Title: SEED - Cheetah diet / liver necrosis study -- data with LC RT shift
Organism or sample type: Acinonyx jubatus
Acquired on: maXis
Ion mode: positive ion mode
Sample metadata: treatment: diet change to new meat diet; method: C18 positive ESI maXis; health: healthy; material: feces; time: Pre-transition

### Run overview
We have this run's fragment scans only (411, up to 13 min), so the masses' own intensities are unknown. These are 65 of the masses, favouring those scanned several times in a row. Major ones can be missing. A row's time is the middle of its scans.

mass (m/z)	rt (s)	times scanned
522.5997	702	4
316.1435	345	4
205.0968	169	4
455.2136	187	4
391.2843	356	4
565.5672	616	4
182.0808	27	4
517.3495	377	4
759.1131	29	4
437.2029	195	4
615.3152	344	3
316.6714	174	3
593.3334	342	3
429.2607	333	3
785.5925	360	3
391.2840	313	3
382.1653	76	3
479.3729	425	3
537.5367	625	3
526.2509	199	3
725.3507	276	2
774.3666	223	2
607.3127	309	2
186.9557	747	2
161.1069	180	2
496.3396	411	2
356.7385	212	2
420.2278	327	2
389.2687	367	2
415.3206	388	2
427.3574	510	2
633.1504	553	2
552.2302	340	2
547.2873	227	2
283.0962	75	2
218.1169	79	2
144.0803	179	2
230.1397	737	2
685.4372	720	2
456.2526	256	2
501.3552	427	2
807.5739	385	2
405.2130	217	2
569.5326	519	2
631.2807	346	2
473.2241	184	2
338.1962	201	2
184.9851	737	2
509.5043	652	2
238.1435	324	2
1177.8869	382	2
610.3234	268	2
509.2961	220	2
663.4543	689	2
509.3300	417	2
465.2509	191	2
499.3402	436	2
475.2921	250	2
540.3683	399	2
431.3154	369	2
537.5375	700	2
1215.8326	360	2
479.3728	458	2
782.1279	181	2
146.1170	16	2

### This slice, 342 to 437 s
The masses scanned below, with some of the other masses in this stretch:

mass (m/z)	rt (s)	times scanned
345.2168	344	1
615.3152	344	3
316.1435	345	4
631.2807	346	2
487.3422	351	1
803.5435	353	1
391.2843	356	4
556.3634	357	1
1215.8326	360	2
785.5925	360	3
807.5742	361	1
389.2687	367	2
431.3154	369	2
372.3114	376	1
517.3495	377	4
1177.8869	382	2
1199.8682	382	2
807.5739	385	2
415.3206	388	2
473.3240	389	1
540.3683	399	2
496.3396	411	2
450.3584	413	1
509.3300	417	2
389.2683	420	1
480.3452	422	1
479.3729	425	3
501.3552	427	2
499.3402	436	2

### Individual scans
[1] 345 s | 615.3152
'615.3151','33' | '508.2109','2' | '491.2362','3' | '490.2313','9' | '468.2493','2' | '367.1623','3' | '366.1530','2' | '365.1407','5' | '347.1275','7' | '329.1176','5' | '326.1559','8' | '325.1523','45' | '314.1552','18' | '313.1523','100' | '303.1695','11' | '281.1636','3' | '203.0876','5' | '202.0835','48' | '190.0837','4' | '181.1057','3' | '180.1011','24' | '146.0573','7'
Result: [M+Na]+ of C33H44N4O6; best candidate, uncertain: Urobilinogen, CCC1=C(C)C(Cc2[nH]c(Cc3[nH]c(CC4NC(=O)C(C)=C4CC)c(C)c3CCC(=O)O)c(CCC(=O)O)c2C)NC1=O.
Possible structures for C33H44N4O6 [M+Na]+ (probability):
- Urobilinogen, CCC1=C(C)C(Cc2[nH]c(Cc3[nH]c(CC4NC(=O)C(C)=C4CC)c(C)c3CCC(=O)O)c(CCC(=O)O)c2C)NC1=O 0.55
- CCC1=C(C)C(Cc2[nH]c(Cc3[nH]c(CC4NC(=O)C(CC)=C4C)c(C)c3CCC(=O)O)c(CCC(=O)O)c2C)NC1=O 0.16
- something else 0.29

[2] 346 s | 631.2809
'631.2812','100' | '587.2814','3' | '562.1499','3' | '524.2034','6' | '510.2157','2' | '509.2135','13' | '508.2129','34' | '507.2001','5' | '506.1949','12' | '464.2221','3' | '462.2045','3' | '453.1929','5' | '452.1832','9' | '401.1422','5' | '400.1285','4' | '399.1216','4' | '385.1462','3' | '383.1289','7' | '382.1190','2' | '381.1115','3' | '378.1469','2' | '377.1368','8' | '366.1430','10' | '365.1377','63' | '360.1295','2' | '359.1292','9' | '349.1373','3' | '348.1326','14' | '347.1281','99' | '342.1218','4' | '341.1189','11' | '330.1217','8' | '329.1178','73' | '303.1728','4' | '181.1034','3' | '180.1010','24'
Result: Formula candidates: C39H39N2O6+, score 0.08.

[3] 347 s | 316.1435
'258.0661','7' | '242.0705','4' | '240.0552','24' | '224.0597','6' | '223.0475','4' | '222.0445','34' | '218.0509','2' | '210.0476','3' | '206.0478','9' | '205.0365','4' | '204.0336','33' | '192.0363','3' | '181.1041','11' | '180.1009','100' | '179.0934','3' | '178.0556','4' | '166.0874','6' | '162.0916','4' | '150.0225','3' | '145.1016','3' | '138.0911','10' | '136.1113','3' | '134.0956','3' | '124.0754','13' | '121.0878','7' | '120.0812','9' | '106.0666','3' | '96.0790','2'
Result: Reads as calcium adduct ion (CaC13H26NO5+).

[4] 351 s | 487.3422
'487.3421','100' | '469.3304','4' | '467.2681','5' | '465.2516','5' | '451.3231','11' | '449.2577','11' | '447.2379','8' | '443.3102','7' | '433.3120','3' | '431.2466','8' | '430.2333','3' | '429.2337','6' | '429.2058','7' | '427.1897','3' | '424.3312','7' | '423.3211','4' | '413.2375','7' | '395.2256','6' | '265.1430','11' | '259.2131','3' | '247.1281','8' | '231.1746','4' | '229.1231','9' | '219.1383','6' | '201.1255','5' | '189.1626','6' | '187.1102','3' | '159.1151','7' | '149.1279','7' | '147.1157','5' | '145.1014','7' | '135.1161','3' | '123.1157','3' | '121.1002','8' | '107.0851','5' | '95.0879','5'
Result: Neutral losses: H2O to 469.3304. Ion formula C30H47O5+; adduct and structure open.

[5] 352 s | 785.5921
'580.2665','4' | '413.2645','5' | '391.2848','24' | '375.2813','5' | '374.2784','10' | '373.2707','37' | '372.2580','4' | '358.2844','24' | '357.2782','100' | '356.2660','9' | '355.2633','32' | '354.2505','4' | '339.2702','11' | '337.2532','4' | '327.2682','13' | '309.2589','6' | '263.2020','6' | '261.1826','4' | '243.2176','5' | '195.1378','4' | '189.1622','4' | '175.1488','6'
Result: Best ion formula, uncertain: C48H81O8+.

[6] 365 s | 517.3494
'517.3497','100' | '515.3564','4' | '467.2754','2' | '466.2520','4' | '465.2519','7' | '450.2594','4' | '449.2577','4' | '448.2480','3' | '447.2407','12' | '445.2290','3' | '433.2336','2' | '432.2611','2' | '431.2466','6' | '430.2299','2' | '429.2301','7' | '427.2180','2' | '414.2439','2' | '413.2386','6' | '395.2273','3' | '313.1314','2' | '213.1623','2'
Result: Best ion formula, uncertain: C31H49O6+. A better scan would help confirm this.

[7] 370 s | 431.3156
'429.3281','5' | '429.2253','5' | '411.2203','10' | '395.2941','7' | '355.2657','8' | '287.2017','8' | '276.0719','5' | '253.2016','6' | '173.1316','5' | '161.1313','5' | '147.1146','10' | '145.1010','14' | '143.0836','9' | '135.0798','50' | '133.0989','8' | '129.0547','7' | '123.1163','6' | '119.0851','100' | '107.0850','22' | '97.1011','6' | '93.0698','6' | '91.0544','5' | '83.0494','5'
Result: Best ion formula, uncertain: C27H43O4+.

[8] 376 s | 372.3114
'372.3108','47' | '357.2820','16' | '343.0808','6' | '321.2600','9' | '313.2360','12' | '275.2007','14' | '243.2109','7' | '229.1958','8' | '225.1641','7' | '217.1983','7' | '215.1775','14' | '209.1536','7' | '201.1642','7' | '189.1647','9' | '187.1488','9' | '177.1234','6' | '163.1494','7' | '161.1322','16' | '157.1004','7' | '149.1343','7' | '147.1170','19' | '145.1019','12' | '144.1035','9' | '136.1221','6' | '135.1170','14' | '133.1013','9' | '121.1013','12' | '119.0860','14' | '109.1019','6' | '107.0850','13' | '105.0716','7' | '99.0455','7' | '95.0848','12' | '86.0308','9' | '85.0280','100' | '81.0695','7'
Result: Neutral losses: C3H9N to 313.2360. Best ion formula, uncertain: C21H42NO4+.

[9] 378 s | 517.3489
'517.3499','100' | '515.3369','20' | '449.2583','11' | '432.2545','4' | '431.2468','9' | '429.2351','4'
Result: Best ion formula, uncertain: C29H50NaO6+. A better scan would help confirm this.

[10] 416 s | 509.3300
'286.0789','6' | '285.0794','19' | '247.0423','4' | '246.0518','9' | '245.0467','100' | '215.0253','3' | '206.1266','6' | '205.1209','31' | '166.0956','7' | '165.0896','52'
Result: Likely formula C29H48O5S ([M+H]+, ion C29H49O5S+).
Possible structures for C29H48O5S [M+H]+ (probability):
- Cc1c(C)c2c(c(C)c1OS(=O)(=O)O)CCC(C)(C=CCC(C)CCCC(C)CCCC(C)C)O2 (in silico) 0.10
- something else 0.90

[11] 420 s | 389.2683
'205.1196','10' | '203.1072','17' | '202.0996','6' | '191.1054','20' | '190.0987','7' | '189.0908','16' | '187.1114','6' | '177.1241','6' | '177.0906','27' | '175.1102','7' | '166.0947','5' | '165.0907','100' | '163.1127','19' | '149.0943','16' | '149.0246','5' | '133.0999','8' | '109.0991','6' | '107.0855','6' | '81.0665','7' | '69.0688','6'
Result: Likely formula C24H36O4 ([M+H]+, ion C24H37O4+).
Possible structures for C24H36O4 [M+H]+ (probability):
- CC(=CCCC(C)CCCC1(C)CCc2c(C)c(O)c(C)c(C)c2O1)C(=O)O (in silico) 0.15
- CCCCCCCC=CC1(C)CCc2c(C)c(OCC(=O)O)c(C)c(C)c2O1 0.09
- something else 0.76

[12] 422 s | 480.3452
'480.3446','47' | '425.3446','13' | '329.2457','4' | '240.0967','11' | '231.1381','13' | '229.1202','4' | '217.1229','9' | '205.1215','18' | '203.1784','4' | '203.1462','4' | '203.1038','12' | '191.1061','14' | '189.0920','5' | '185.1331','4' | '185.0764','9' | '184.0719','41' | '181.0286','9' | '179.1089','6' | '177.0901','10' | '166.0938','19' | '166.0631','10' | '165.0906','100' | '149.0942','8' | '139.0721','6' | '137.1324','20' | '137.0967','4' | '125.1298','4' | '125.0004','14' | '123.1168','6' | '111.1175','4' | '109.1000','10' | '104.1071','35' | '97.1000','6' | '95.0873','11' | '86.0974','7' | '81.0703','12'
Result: Likely formula C24H50NO6P ([M+H]+, ion C24H51NO6P+). Class: Glycerophospholipids.

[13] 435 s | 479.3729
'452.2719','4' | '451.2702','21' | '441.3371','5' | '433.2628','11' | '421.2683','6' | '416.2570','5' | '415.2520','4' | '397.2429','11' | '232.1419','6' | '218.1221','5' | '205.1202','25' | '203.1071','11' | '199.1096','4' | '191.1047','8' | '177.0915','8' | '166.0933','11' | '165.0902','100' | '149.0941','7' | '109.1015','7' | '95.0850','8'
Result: Likely formula C29H50O5 ([M+H]+, ion C29H51O5+). Class: Prenol lipids.
Possible structures for C29H50O5 [M+H]+ (probability):
- Cc1c(C)c2c(c(C)c1O)CCC(C)(CCCC(C)CCCC(C)(O)CCC(O)C(C)(C)O)O2 0.45
- CCC(O)C(O)CCC(C)(O)CCCC(C)CCCC1(C)CCc2c(C)c(O)c(C)c(C)c2O1 0.06
- Cc1c(C)c2c(c(C)c1O)CCC(C)(CCCC(CO)CCCC(CO)CCCC(C)CO)O2 0.06
- something else 0.43

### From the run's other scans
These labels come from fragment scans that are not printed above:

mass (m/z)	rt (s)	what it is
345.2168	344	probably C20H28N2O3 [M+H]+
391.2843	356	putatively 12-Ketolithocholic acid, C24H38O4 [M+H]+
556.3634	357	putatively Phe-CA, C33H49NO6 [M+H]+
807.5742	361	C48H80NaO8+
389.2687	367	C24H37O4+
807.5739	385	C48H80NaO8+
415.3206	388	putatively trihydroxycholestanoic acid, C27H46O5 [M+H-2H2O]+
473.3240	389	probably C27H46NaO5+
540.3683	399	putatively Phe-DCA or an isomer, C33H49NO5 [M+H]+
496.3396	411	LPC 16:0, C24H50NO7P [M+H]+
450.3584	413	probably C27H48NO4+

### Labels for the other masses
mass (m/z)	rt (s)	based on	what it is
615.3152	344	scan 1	tentatively Urobilinogen, C33H44N4O6 [M+Na]+
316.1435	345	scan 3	probably a calcium adduct ion
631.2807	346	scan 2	no label
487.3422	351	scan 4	probably C30H47O5+
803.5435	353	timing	probably [2M+Na]+ of the molecule that gives 391.2843 (putatively 12-Ketolithocholic acid)
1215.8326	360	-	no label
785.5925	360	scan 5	tentatively C48H81O8+
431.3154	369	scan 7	tentatively C27H43O4+
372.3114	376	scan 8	tentatively C21H42NO4+
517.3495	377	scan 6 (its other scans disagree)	tentatively C31H49O6+
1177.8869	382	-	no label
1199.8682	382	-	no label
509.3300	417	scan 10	probably C29H48O5S [M+H]+
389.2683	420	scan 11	probably C24H36O4 [M+H]+
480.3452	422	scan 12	probably C24H50NO6P [M+H]+
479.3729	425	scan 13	probably C29H50O5 [M+H]+
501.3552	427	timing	probably [M+Na]+ of the molecule that gives 479.3729 (C29H50O5)
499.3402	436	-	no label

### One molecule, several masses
- At 356 s, 2 masses probably come from one molecule, putatively 12-Ketolithocholic acid (C24H38O4): 391.2843 [M+H]+ and 803.5435 [2M+Na]+.
- At 425 s, 2 masses probably come from one molecule, C29H50O5: 479.3729 [M+H]+ and 501.3552 [M+Na]+.